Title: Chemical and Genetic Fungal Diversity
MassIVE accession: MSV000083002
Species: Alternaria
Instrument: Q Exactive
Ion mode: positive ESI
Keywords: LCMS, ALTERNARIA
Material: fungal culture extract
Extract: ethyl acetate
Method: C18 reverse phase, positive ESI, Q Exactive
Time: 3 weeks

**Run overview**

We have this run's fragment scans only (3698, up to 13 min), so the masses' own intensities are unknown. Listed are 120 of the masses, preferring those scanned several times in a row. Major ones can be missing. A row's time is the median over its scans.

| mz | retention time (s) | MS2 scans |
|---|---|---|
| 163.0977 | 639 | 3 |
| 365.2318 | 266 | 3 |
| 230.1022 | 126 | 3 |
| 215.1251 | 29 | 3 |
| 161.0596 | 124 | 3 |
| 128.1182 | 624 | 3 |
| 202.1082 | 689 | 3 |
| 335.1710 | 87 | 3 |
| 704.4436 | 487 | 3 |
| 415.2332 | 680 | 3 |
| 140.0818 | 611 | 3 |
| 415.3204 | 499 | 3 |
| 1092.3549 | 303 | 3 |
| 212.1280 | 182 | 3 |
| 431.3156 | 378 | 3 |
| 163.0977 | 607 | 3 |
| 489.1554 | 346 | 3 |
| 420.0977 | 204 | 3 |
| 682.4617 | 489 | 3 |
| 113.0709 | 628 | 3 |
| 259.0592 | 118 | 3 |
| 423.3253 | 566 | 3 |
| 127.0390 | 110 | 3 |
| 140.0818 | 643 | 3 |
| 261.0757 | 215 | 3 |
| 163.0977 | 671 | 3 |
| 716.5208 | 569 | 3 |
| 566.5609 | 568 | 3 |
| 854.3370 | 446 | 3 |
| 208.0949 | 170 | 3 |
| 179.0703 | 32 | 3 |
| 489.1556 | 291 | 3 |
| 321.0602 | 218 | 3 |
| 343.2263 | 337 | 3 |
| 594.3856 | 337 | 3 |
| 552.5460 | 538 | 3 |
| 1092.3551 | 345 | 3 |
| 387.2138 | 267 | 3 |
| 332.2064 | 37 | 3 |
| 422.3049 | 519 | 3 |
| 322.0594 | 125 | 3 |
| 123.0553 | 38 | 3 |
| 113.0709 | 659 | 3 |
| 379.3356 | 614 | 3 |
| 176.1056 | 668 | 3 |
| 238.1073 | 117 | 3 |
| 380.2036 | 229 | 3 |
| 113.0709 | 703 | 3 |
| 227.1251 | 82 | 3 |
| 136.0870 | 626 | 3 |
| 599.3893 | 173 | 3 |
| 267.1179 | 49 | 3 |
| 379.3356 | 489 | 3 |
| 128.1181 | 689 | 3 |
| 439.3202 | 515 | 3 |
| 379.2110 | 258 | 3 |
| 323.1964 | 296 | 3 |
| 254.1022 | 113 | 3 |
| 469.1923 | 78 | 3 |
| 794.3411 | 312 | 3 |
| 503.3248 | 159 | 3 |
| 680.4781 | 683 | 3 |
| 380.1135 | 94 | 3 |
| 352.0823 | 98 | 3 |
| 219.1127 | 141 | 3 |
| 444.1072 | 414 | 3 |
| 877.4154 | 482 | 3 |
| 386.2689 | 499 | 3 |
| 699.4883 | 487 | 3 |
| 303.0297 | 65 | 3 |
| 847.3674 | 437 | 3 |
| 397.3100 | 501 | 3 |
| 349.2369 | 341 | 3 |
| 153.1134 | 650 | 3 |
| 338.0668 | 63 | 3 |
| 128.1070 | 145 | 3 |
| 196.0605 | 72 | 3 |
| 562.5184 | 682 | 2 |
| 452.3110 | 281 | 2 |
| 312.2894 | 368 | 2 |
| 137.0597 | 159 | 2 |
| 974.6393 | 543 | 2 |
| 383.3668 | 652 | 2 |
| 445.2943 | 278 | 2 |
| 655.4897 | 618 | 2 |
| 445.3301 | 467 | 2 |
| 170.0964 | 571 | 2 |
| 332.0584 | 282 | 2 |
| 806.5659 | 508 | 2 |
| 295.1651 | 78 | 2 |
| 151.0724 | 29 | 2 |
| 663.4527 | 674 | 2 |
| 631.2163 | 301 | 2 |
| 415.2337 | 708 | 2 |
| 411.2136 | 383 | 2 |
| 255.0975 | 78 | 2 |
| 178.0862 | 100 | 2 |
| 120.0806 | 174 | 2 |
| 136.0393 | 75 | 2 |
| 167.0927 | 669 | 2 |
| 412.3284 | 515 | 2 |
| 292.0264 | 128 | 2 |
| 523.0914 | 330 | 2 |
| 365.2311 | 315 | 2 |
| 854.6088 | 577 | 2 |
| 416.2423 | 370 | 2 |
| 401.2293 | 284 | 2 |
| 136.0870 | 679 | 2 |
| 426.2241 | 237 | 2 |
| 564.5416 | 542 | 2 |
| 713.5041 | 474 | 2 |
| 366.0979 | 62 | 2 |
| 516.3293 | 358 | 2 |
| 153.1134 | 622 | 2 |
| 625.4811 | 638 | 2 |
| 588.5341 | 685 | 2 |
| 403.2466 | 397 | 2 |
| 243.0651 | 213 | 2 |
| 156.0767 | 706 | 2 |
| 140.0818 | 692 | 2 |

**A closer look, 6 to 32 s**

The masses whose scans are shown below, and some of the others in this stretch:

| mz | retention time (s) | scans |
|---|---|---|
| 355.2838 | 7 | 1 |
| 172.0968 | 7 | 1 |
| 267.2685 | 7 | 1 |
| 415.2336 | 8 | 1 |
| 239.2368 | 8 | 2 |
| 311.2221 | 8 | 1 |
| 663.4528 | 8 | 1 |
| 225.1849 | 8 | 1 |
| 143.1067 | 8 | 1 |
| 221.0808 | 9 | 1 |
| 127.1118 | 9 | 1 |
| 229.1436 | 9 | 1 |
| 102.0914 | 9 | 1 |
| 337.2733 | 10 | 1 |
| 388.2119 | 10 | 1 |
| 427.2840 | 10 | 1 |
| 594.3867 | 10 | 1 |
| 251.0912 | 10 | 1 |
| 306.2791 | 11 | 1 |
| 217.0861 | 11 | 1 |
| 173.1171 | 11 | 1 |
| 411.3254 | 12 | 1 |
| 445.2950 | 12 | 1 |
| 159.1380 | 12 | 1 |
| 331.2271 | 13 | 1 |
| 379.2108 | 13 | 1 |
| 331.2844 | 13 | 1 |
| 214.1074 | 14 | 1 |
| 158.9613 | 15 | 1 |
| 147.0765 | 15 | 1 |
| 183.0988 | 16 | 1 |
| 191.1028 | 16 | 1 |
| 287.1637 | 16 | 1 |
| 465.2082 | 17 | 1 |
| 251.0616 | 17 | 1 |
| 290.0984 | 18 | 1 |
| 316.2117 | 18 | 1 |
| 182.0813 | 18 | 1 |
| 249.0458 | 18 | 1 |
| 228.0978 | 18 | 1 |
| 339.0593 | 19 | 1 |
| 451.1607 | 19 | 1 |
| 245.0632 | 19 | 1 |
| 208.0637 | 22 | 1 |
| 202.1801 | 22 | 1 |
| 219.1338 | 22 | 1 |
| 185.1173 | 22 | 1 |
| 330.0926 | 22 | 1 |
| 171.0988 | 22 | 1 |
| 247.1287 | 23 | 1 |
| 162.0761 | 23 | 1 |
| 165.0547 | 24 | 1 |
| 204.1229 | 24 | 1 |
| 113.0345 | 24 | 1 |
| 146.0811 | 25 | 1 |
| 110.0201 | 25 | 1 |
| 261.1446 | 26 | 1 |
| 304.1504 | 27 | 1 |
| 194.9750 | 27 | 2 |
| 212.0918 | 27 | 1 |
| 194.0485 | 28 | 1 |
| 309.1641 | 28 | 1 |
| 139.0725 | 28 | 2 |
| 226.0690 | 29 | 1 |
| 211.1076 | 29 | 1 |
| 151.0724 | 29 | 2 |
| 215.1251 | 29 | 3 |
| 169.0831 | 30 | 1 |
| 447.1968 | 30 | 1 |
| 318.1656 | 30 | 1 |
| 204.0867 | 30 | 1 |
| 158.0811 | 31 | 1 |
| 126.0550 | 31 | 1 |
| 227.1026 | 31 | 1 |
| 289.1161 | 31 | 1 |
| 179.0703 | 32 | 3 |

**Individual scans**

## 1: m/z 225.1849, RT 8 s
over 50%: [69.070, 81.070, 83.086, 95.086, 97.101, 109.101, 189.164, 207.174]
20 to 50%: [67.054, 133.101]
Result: The ion is C14H25O2+.
Peak formulas, by exact mass: m/z 207.174 C14H23O+ (H2O lost); m/z 189.164 C14H21+ (2 H2O lost); m/z 109.101 C8H13+; m/z 97.101 C7H13+; m/z 95.086 C7H11+; m/z 83.086 C6H11+; m/z 81.070 C6H9+; m/z 69.070 C5H9+; m/z 67.054 C5H7+

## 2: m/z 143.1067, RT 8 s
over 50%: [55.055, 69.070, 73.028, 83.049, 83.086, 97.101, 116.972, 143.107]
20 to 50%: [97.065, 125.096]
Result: The ion is best explained as C8H15O2+.
Peak formulas, by exact mass: m/z 143.107 C8H15O2+ (precursor); m/z 125.096 C8H13O+ (H2O lost); m/z 97.101 C7H13+ (CH2O2 lost); m/z 97.065 C6H9O+ (C2H6O lost); m/z 83.086 C6H11+ (C2H4O2 lost); m/z 83.049 C5H7O+ (C3H8O lost); m/z 73.028 C3H5O2+ (C5H10 lost); m/z 69.070 C5H9+ (C3H6O2 lost); m/z 55.055 C4H7+ (C4H8O2 lost)

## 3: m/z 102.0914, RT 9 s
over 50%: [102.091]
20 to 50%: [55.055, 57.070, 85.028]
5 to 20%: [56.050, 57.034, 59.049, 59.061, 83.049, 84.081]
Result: The ion is C5H12NO+.
Peak formulas, by exact mass: m/z 102.091 C5H12NO+ (precursor); m/z 84.081 C5H10N+ (H2O lost); m/z 59.049 C3H7O+ (C2H5N lost); m/z 57.070 C4H9+ (CH3NO lost); m/z 57.034 C3H5O+ (C2H7N lost); m/z 56.050 C3H6N+ (C2H6O lost); m/z 55.055 C4H7+ (CH5NO lost)

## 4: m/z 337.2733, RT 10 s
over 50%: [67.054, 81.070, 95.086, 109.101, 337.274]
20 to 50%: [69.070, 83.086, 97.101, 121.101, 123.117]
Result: The ion is C21H37O3+.
Peak formulas, by exact mass: m/z 337.274 C21H37O3+ (precursor); m/z 123.117 C9H15+; m/z 121.101 C9H13+; m/z 109.101 C8H13+; m/z 97.101 C7H13+; m/z 95.086 C7H11+; m/z 83.086 C6H11+; m/z 81.070 C6H9+; m/z 69.070 C5H9+; m/z 67.054 C5H7+

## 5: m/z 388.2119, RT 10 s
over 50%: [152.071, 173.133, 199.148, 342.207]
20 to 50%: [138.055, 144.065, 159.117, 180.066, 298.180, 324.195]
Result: C22H30NO5+; most likely C22H29NO5 as [M+H]+. No structure assigned.
Peak formulas, by exact mass: m/z 342.207 C21H28NO3+ (CH2O2 lost); m/z 324.195 C21H26NO2+ (CH2O2 + H2O lost); m/z 298.180 C19H24NO2+ (C3H6O3 lost); m/z 199.148 C15H19+; m/z 180.066 C9H10NO3+; m/z 173.133 C13H17+; m/z 159.117 C12H15+; m/z 152.071 C8H10NO2+; m/z 144.065 C6H10NO3+; m/z 138.055 C7H8NO2+

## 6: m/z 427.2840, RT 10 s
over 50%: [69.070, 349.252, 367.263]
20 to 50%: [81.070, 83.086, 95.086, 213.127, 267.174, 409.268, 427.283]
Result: The ion is C27H39O4+.
Peak formulas, by exact mass: m/z 427.283 C27H39O4+ (precursor); m/z 367.263 C25H35O2+ (C2H4O2 lost); m/z 349.252 C25H33O+ (C2H6O3 lost); m/z 267.174 C19H23O+; m/z 213.127 C15H17O+; m/z 95.086 C7H11+; m/z 83.086 C6H11+; m/z 81.070 C6H9+; m/z 69.070 C5H9+

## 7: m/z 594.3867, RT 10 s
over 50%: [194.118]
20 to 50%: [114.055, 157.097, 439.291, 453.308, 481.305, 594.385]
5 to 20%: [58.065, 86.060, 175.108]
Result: [M+H]+ of C30H51N5O7. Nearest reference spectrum Destruxin B, C1(CC(C)C)OC(=O)CCNC(=O)C(C)N(C)C(=O)C(C(C)C)N(C)C(=O)C(C(C)CC)NC(=O)C2CCCN2C1=O; the fit is partial, so an isomer is as likely.
Peak formulas, by exact mass: m/z 594.385 C30H52N5O7+ (precursor); m/z 453.308 C23H41N4O5+; m/z 194.118 C11H16NO2+; m/z 175.108 C7H15N2O3+; m/z 157.097 C7H13N2O2+; m/z 114.055 C5H8NO2+; m/z 86.060 C4H8NO+; m/z 58.065 C3H8N+

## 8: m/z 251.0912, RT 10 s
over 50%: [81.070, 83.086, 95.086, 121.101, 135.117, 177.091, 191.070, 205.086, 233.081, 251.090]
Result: C13H15O5+; most likely C13H14O5 as [M+H]+. No structure assigned.
Peak formulas, by exact mass: m/z 251.090 C13H15O5+ (precursor); m/z 233.081 C13H13O4+ (H2O lost); m/z 205.086 C12H13O3+ (CH2O2 lost); m/z 191.070 C11H11O3+ (C2H4O2 lost); m/z 177.091 C11H13O2+ (C2H2O3 lost); m/z 135.117 C10H15+; m/z 121.101 C9H13+; m/z 95.086 C7H11+; m/z 83.086 C6H11+; m/z 81.070 C6H9+
Structure candidates for C13H14O5 [M+H]+, most likely first: Citrinin, CC1=C2C(=COC(C)C2C)C(=O)C(C(=O)O)=C1O: 0.17; not listed: 0.83

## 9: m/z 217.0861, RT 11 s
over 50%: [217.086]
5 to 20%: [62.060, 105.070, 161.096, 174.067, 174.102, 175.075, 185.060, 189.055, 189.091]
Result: The ion is C13H13O3+.
Peak formulas, by exact mass: m/z 217.086 C13H13O3+ (precursor); m/z 189.091 C12H13O2+ (CO lost); m/z 189.055 C11H9O3+ (C2H4 lost); m/z 185.060 C12H9O2+ (CH4O lost); m/z 175.075 C11H11O2+ (C2H2O lost); m/z 174.067 C11H10O2+•; m/z 161.096 C11H13O+ (C2O2 lost); m/z 105.070 C8H9+

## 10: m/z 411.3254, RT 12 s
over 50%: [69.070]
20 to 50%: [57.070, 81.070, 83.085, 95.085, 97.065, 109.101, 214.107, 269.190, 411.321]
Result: The ion is C28H43O2+.
Peak formulas, by exact mass: m/z 411.321 C28H43O2+ (precursor); m/z 269.190 C19H25O+; m/z 109.101 C8H13+; m/z 97.065 C6H9O+; m/z 95.085 C7H11+; m/z 83.085 C6H11+; m/z 81.070 C6H9+; m/z 69.070 C5H9+; m/z 57.070 C4H9+

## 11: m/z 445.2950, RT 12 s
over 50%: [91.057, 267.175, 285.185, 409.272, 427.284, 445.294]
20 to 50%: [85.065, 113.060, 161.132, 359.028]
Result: The ion is C27H41O5+.
Peak formulas, by exact mass: m/z 445.294 C27H41O5+ (precursor); m/z 427.284 C27H39O4+ (H2O lost); m/z 409.272 C27H37O3+ (2 H2O lost); m/z 285.185 C19H25O2+; m/z 161.132 C12H17+; m/z 113.060 C6H9O2+; m/z 85.065 C5H9O+

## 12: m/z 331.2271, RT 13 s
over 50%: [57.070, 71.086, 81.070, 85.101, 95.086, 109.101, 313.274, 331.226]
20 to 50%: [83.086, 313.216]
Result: The ion is C21H31O3+. Class: Prenol lipids.
Peak formulas, by exact mass: m/z 331.226 C21H31O3+ (precursor); m/z 313.216 C21H29O2+ (H2O lost); m/z 109.101 C8H13+; m/z 95.086 C7H11+; m/z 85.101 C6H13+; m/z 83.086 C6H11+; m/z 81.070 C6H9+; m/z 71.086 C5H11+; m/z 57.070 C4H9+

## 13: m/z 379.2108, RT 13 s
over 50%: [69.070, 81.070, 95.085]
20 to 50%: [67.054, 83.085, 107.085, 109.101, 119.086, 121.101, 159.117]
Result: Level 4: C21H30O6 | [M+H]+.
Peak formulas, by exact mass: m/z 159.117 C12H15+; m/z 121.101 C9H13+; m/z 119.086 C9H11+; m/z 109.101 C8H13+; m/z 107.085 C8H11+; m/z 95.085 C7H11+; m/z 83.085 C6H11+; m/z 81.070 C6H9+; m/z 69.070 C5H9+; m/z 67.054 C5H7+

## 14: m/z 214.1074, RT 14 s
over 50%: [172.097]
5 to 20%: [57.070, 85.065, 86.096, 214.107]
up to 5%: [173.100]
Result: The ion is C10H16NO4+. May be an in-source fragment.
Peak formulas, by exact mass: m/z 214.107 C10H16NO4+ (precursor); m/z 172.097 C8H14NO3+ (C2H2O lost); m/z 86.096 C5H12N+; m/z 85.065 C5H9O+; m/z 57.070 C4H9+

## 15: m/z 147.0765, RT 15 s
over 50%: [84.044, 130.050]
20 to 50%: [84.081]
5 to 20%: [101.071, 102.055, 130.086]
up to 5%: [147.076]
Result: Glutamine, C5H10N2O3, [M+H]+, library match (level 2). SMILES N=C(O)CCC(N)C(=O)O.
Peak formulas, by exact mass: m/z 147.076 C5H11N2O3+ (precursor); m/z 130.050 C5H8NO3+ (NH3 lost); m/z 102.055 C4H8NO2+ (CH3NO lost); m/z 101.071 C4H9N2O+ (CH2O2 lost); m/z 84.044 C4H6NO+ (CH5NO2 lost)

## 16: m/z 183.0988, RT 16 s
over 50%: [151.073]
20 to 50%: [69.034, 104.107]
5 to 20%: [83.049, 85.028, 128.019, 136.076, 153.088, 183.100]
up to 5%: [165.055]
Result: The ion is C6H11N6O+. May be an in-source fragment.

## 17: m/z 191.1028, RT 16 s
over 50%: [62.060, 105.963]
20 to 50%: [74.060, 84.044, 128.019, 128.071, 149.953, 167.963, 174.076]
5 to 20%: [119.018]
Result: C7H15N2O4+; most likely C7H14N2O4 as [M+H]+. No structure assigned.

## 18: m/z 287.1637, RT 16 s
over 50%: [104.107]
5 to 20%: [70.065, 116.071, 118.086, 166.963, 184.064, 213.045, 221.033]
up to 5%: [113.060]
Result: The ion is C18H23O3+. This scan alone may not settle the call. Much of the strong signal is not assigned to this ion.

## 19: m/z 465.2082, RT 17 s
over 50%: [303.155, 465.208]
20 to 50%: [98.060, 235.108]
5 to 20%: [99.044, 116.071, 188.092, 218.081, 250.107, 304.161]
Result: Tentatively COC1=C(NC(CCC(N)=O)COC2OC(CO)C(O)C(O)C2O)CC(O)(CO)CC1=O or a related isomer (C19H32N2O11, [M+H]+).
Peak formulas, by exact mass: m/z 465.208 C19H33N2O11+ (precursor); m/z 303.155 C13H23N2O6+; m/z 250.107 C13H16NO4+; m/z 235.108 C12H15N2O3+; m/z 218.081 C12H12NO3+; m/z 188.092 C8H14NO4+; m/z 116.071 C5H10NO2+; m/z 99.044 C5H7O2+; m/z 98.060 C5H8NO+
Structure candidates for C19H32N2O11 [M+H]+, most likely first: COC1=C(NC(CCC(N)=O)COC2OC(CO)C(O)C(O)C2O)CC(O)(CO)CC1=O: 0.26; COC1=C(NC(CCC(N)=O)COC2C(CO)OC(O)C(O)C2O)CC(O)(CO)CC1=O: 0.13; not listed: 0.61

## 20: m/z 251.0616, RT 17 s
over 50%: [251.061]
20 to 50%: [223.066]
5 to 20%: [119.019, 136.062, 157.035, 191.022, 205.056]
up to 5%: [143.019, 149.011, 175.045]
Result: Neutral losses: CO to 223.066, CH2O2 to 205.056, C5H8O4 to 119.019. No formula scored well. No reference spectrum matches.

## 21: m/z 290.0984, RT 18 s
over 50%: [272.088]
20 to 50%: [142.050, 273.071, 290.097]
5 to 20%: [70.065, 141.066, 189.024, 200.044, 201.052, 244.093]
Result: The ion is C10H16N3O7+. This scan alone may not settle the call.
Peak formulas, by exact mass: m/z 290.097 C10H16N3O7+ (precursor); m/z 272.088 C10H14N3O6+ (H2O lost); m/z 244.093 C9H14N3O5+ (CH2O2 lost); m/z 142.050 C6H8NO3+; m/z 141.066 C6H9N2O2+; m/z 70.065 C4H8N+

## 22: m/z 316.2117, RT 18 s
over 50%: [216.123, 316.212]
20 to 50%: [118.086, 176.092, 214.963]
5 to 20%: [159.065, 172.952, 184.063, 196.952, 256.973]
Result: C16H30NO5+; most likely C16H29NO5 as [M+H]+. No structure assigned. This scan alone may not settle the call.
Peak formulas, by exact mass: m/z 316.212 C16H30NO5+ (precursor); m/z 216.123 C10H18NO4+; m/z 176.092 C7H14NO4+; m/z 159.065 C7H11O4+; m/z 118.086 C5H12NO2+
Structure candidates for C16H29NO5 [M+H]+, most likely first: COC(=O)CCC(=O)OCCN1C(C)(C)CC(O)CC1(C)C: 0.31; C=C(CC(=O)OC)OOCCN1C(C)(C)CC(O)CC1(C)C: 0.12; COC(=O)CCC(=O)OCCN1C(C)(C)CCC(O)C1(C)C: 0.05; not listed: 0.52

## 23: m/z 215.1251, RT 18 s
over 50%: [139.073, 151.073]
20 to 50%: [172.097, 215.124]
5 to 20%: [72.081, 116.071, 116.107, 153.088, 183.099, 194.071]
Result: [M+H]+ of C7H14N6O2; best candidate, uncertain: 2-N,4-N-bis(methoxymethyl)-1,3,5-triazine-2,4,6-triamine, COCNc1nc(N)nc(NCOC)n1.
Peak formulas, by exact mass: m/z 215.124 C7H15N6O2+ (precursor); m/z 183.099 C6H11N6O+ (CH4O lost); m/z 72.081 C4H10N+
Structure candidates for C7H14N6O2 [M+H]+, most likely first: 2-N,4-N-bis(methoxymethyl)-1,3,5-triazine-2,4,6-triamine, COCNc1nc(N)nc(NCOC)n1: 0.66; 2-N,2-N-bis(methoxymethyl)-1,3,5-triazine-2,4,6-triamine, COCN(COC)c1nc(N)nc(N)n1: 0.10; not listed: 0.24

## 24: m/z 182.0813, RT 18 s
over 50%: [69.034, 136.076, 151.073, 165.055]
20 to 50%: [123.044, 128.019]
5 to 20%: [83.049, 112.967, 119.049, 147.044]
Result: [M+H]+ of C9H11NO3; best candidate, uncertain: Tyrosine, NC(Cc1ccc(O)cc1)C(=O)O.
Peak formulas, by exact mass: m/z 165.055 C9H9O3+ (NH3 lost); m/z 147.044 C9H7O2+ (H2O + NH3 lost); m/z 136.076 C8H10NO+ (CH2O2 lost); m/z 123.044 C7H7O2+ (C2H5NO lost); m/z 119.049 C8H7O+ (CH5NO2 lost); m/z 83.049 C5H7O+ (C4H5NO2 lost); m/z 69.034 C4H5O+
Structure candidates for C9H11NO3 [M+H]+, most likely first: Tyrosine, NC(Cc1ccc(O)cc1)C(=O)O: 0.62; not listed: 0.38

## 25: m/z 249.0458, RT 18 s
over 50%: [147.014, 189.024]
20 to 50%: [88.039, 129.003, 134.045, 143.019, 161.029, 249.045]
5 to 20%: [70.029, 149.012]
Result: Neutral losses: C2H4O2 to 189.024. Low-mass fragments fit 70.029 C3H4NO+. No formula scored well. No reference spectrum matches.

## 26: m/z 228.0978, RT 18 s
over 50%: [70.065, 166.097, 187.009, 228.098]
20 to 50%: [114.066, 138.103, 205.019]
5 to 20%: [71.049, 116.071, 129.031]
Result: C9H14N3O4+; most likely C9H13N3O4 as [M+H]+. No structure assigned.
Peak formulas, by exact mass: m/z 228.098 C9H14N3O4+ (precursor); m/z 166.097 C8H12N3O+ (CH2O3 lost); m/z 138.103 C7H12N3+ (C2H2O4 lost); m/z 116.071 C5H10NO2+; m/z 114.066 C4H8N3O+; m/z 71.049 C4H7O+; m/z 70.065 C4H8N+

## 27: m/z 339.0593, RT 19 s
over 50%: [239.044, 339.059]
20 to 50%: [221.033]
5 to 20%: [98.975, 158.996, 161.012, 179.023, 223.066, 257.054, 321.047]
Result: Reads as metal adduct ion.

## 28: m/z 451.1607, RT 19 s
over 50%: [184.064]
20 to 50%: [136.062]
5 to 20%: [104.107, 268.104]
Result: Low-mass fragments fit 136.062 C5H6N5+, 104.107 C5H14NO+. No formula scored well. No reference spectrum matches.

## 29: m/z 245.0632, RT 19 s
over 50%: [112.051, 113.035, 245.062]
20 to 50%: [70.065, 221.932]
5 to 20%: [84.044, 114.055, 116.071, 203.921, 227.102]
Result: Low-mass fragments fit 114.055 C5H8NO2+, 113.035 C4H5N2O2+, 112.051 C4H6N3O+, 84.044 C4H6NO+, 70.065 C4H8N+. No formula scored well. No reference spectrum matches.

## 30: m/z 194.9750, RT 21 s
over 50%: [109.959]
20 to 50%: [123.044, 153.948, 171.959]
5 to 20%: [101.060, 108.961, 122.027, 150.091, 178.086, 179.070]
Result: Reads as inorganic or metal-containing ion. This scan alone may not settle the call.

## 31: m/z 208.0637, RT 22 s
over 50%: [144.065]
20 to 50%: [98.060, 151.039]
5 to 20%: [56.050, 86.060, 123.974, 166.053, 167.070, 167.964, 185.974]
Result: C7H14NO4S+; most likely C7H13NO4S as [M+H]+. No structure assigned.
Peak formulas, by exact mass: m/z 166.053 C5H12NO3S+ (C2H2O lost); m/z 144.065 C6H10NO3+ (CH4OS lost); m/z 98.060 C5H8NO+; m/z 86.060 C4H8NO+; m/z 56.050 C3H6N+
Structure candidates for C7H13NO4S [M+H]+, most likely first: N-Acetylmethionine sulfoxide, CC(=O)NC(CCS(C)=O)C(=O)O: 0.46; not listed: 0.54

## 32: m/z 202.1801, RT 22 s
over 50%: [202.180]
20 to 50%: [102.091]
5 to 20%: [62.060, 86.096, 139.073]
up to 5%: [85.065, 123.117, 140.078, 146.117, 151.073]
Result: Likely 4-Hydroxy-1-(2-hydroxyethyl)-2,2,6,6-tetramethylpiperidine, CC1(C)CC(O)CC(C)(C)N1CCO (C11H23NO2, [M+H]+). Class: Piperidines.
Peak formulas, by exact mass: m/z 202.180 C11H24NO2+ (precursor); m/z 146.117 C7H16NO2+ (C4H8 lost); m/z 123.117 C9H15+; m/z 102.091 C5H12NO+; m/z 86.096 C5H12N+; m/z 85.065 C5H9O+; m/z 62.060 C2H8NO+
Structure candidates for C11H23NO2 [M+H]+, most likely first: 4-Hydroxy-1-(2-hydroxyethyl)-2,2,6,6-tetramethylpiperidine, CC1(C)CC(O)CC(C)(C)N1CCO: 0.75; 1-(2-hydroxyethyl)-2,2,5,6-tetramethylpiperidin-4-ol, CC1C(O)CC(C)(C)N(CCO)C1C: 0.04; 1-(2-hydroxyethyl)-2,2,5,5-tetramethylpiperidin-4-ol, CC1(C)CN(CCO)C(C)(C)CC1O: 0.04; not listed: 0.17

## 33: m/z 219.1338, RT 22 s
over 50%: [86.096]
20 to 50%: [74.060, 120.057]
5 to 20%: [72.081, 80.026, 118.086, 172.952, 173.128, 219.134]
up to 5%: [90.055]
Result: C9H19N2O4+; most likely C9H18N2O4 as [M+H]+. No structure assigned.
Peak formulas, by exact mass: m/z 219.134 C9H19N2O4+ (precursor); m/z 173.128 C8H17N2O2+ (CH2O2 lost); m/z 120.057 C8H8O+•; m/z 118.086 C5H12NO2+; m/z 90.055 C3H8NO2+; m/z 86.096 C5H12N+; m/z 74.060 C3H8NO+; m/z 72.081 C4H10N+
Structure candidates for C9H18N2O4 [M+H]+, most likely first: Leu-Ser, CC(C)CC(N)C(=O)NC(CO)C(=O)O: 0.15; isoleucylserine, CCC(C)C(N)C(=O)NC(CO)C(=O)O: 0.07; not listed: 0.78

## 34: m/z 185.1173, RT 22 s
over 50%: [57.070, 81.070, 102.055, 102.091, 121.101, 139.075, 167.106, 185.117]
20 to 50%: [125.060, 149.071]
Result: Neutral losses: H2O to 167.106, C2H6O to 139.075, CH2O2 + H2O to 121.101. Low-mass fragments fit 139.075 C8H11O2+, 125.060 C7H9O2+, 121.101 C9H13+, 81.070 C6H9+, 57.070 C4H9+. No formula scored well. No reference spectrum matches.

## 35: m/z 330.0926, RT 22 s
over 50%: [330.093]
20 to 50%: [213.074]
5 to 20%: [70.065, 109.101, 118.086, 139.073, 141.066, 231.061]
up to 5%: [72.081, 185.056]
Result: Formula only (level 4): C12H15N3O8, [M+H]+.
Peak formulas, by exact mass: m/z 330.093 C12H16N3O8+ (precursor); m/z 231.061 C8H11N2O6+ (C4H5NO2 lost); m/z 213.074 C8H11N3O4+•; m/z 185.056 C7H9N2O4+; m/z 141.066 C6H9N2O2+; m/z 118.086 C5H12NO2+; m/z 109.101 C8H13+; m/z 72.081 C4H10N+; m/z 70.065 C4H8N+

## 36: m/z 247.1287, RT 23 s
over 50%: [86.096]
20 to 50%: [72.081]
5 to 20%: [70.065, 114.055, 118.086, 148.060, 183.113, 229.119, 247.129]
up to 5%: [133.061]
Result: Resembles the [M+H]+ spectrum of Leu-Glu (CC(C)CC(N)C(=O)NC(CCC(=O)O)C(=O)O, m/z 261.1445); the precursor differs by -CH2. So [M+H]+ of C10H18N2O5. The formula is firmer than the structure.
Peak formulas, by exact mass: m/z 247.129 C10H19N2O5+ (precursor); m/z 229.119 C10H17N2O4+ (H2O lost); m/z 148.060 C5H10NO4+ (C5H9NO lost); m/z 133.061 C4H9N2O3+; m/z 118.086 C5H12NO2+; m/z 86.096 C5H12N+; m/z 72.081 C4H10N+; m/z 70.065 C4H8N+

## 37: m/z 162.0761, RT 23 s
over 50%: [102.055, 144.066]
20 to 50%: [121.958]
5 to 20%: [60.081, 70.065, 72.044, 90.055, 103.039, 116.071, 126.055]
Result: C6H12NO4+; most likely C6H11NO4 as [M+H]+. No structure assigned.
Peak formulas, by exact mass: m/z 144.066 C6H10NO3+ (H2O lost); m/z 126.055 C6H8NO2+ (2 H2O lost); m/z 116.071 C5H10NO2+ (CH2O2 lost); m/z 103.039 C4H7O3+ (C2H5NO lost); m/z 102.055 C4H8NO2+ (C2H4O2 lost); m/z 90.055 C3H8NO2+ (C3H4O2 lost); m/z 72.044 C3H6NO+ (C3H6O3 lost); m/z 70.065 C4H8N+ (C2H4O4 lost); m/z 60.081 C3H10N+

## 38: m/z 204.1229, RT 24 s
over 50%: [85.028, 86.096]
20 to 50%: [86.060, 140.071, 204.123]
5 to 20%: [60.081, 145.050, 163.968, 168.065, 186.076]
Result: The ion is C9H18NO4+.
Peak formulas, by exact mass: m/z 204.123 C9H18NO4+ (precursor); m/z 145.050 C6H9O4+ (C3H9N lost); m/z 140.071 C7H10NO2+; m/z 86.096 C5H12N+; m/z 86.060 C4H8NO+; m/z 85.028 C4H5O2+; m/z 60.081 C3H10N+

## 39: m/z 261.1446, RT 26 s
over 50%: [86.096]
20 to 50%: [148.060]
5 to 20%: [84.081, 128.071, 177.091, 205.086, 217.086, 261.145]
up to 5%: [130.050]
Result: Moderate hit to Leu-Glu, CC(C)CC(N)C(=O)NC(CCC(=O)O)C(=O)O; C11H20N2O5 as [M+H]+. The formula is firmer than the structure.
Peak formulas, by exact mass: m/z 261.145 C11H21N2O5+ (precursor); m/z 148.060 C5H10NO4+; m/z 130.050 C5H8NO3+; m/z 86.096 C5H12N+; m/z 84.081 C5H10N+

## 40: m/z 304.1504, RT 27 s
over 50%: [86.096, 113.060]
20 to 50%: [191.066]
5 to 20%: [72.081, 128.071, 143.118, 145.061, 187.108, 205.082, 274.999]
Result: C12H22N3O6+; most likely C12H21N3O6 as [M+H]+. No structure assigned.
Peak formulas, by exact mass: m/z 205.082 C7H13N2O5+ (C5H9NO lost); m/z 191.066 C6H11N2O5+; m/z 187.108 C8H15N2O3+; m/z 145.061 C5H9N2O3+; m/z 143.118 C7H15N2O+; m/z 128.071 C6H10NO2+; m/z 113.060 C6H9O2+; m/z 86.096 C5H12N+; m/z 72.081 C4H10N+

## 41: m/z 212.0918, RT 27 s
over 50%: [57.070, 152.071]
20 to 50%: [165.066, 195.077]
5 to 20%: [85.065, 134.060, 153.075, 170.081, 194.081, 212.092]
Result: The ion is C10H14NO4+.
Peak formulas, by exact mass: m/z 212.092 C10H14NO4+ (precursor); m/z 194.081 C10H12NO3+ (H2O lost); m/z 170.081 C8H12NO3+ (C2H2O lost); m/z 152.071 C8H10NO2+ (C2H4O2 lost); m/z 134.060 C8H8NO+ (C2H6O3 lost); m/z 85.065 C5H9O+; m/z 57.070 C4H9+

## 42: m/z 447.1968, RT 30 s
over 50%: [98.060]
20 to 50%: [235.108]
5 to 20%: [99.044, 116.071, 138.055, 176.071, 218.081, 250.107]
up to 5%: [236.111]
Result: C19H31N2O10+; most likely C19H30N2O10 as [M+H]+. No structure assigned.
Peak formulas, by exact mass: m/z 250.107 C13H16NO4+; m/z 235.108 C12H15N2O3+; m/z 218.081 C12H12NO3+; m/z 176.071 C10H10NO2+; m/z 138.055 C7H8NO2+; m/z 116.071 C5H10NO2+; m/z 99.044 C5H7O2+; m/z 98.060 C5H8NO+

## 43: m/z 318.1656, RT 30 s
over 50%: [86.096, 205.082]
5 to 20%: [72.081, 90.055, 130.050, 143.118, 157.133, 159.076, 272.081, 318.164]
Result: C13H24N3O6+; most likely C13H23N3O6 as [M+H]+. No structure assigned.
Peak formulas, by exact mass: m/z 318.164 C13H24N3O6+ (precursor); m/z 205.082 C7H13N2O5+; m/z 159.076 C6H11N2O3+; m/z 157.133 C8H17N2O+; m/z 143.118 C7H15N2O+; m/z 130.050 C5H8NO3+; m/z 90.055 C3H8NO2+; m/z 86.096 C5H12N+; m/z 72.081 C4H10N+

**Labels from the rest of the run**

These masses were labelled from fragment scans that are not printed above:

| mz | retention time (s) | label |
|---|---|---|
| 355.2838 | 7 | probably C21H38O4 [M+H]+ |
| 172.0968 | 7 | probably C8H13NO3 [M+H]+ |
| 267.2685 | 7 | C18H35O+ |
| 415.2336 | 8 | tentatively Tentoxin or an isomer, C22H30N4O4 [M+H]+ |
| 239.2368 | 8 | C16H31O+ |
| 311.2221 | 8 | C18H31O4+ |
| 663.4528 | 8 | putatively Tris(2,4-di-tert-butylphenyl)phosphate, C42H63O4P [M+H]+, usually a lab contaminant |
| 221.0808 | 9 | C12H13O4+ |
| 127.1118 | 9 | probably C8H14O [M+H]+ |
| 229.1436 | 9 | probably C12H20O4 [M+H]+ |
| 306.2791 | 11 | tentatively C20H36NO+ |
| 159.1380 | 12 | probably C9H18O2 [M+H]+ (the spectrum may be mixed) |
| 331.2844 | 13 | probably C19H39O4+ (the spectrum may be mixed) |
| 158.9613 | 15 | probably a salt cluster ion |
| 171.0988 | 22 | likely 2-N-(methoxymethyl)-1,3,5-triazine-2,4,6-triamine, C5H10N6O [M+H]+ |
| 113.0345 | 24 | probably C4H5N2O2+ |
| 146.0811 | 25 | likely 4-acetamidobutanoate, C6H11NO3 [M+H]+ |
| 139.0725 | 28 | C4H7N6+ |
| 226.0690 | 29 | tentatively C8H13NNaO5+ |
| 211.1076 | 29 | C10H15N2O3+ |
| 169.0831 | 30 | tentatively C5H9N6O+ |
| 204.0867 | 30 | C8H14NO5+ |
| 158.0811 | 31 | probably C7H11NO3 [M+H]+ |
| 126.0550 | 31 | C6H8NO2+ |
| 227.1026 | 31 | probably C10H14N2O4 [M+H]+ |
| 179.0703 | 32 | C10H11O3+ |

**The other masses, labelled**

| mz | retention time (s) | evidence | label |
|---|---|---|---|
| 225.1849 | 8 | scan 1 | C14H25O2+ |
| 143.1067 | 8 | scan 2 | C8H15O2+ |
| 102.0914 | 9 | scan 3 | C5H12NO+ |
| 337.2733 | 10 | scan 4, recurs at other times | C21H37O3+ (perhaps background, or a peak's tail) |
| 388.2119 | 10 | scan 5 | probably C22H29NO5 [M+H]+ |
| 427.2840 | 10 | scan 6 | C27H39O4+ |
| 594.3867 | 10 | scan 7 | tentatively Destruxin B or an isomer, C30H51N5O7 [M+H]+ |
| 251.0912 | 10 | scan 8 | probably C13H14O5 [M+H]+ |
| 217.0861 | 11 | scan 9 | C13H13O3+ |
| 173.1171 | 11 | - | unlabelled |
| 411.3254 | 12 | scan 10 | C28H43O2+ |
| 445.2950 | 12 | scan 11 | C27H41O5+ |
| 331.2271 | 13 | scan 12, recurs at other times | C21H31O3+ (perhaps background, or a peak's tail) |
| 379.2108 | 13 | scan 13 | probably C21H30O6 [M+H]+ |
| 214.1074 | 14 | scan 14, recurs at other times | C10H16NO4+ (perhaps background, or a peak's tail) |
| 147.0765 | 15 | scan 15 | putatively Glutamine, C5H10N2O3 [M+H]+ |
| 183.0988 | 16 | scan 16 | probably C6H11N6O+ |
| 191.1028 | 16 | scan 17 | probably C7H14N2O4 [M+H]+ |
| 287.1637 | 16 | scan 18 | probably C18H23O3+ (the spectrum may be mixed) |
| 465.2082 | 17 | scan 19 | tentatively COC1=C(NC(CCC(N)=O)COC2OC(CO)C(O)C(O)C2O)CC(O)(CO)CC1=O or an isomer, C19H32N2O11 [M+H]+ |
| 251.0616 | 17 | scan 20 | unlabelled |
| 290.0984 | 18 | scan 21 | probably C10H16N3O7+ |
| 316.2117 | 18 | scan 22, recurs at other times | probably C16H29NO5 [M+H]+ (perhaps background, or a peak's tail) |
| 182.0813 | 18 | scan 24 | tentatively Tyrosine, C9H11NO3 [M+H]+ |
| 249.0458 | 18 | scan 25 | unlabelled |
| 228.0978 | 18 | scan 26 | probably C9H13N3O4 [M+H]+ |
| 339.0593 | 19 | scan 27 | probably a metal adduct ion |
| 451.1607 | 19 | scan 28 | unlabelled |
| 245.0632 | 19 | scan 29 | unlabelled |
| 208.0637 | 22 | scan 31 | probably C7H13NO4S [M+H]+ |
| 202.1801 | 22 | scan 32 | likely 4-Hydroxy-1-(2-hydroxyethyl)-2,2,6,6-tetramethylpiperidine, C11H23NO2 [M+H]+, usually a lab contaminant |
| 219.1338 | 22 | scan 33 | probably C9H18N2O4 [M+H]+ |
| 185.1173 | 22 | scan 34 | unlabelled |
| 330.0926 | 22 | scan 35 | probably C12H15N3O8 [M+H]+ |
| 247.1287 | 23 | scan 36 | probably C10H18N2O5 [M+H]+ |
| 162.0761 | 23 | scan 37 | probably C6H11NO4 [M+H]+ |
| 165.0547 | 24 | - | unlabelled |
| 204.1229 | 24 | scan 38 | C9H18NO4+ |
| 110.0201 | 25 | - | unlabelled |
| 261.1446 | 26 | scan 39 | tentatively Leu-Glu or an isomer, C11H20N2O5 [M+H]+ |
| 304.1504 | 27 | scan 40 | probably C12H21N3O6 [M+H]+ |
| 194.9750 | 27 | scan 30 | probably an inorganic or metal-containing ion |
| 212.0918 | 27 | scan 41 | C10H14NO4+ |
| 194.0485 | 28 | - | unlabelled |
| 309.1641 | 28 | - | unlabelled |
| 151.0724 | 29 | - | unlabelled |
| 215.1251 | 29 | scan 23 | tentatively 2-N,4-N-bis(methoxymethyl)-1,3,5-triazine-2,4,6-triamine, C7H14N6O2 [M+H]+, usually a lab contaminant |
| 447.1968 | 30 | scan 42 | probably C19H30N2O10 [M+H]+ |
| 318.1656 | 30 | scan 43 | probably C13H23N3O6 [M+H]+ |
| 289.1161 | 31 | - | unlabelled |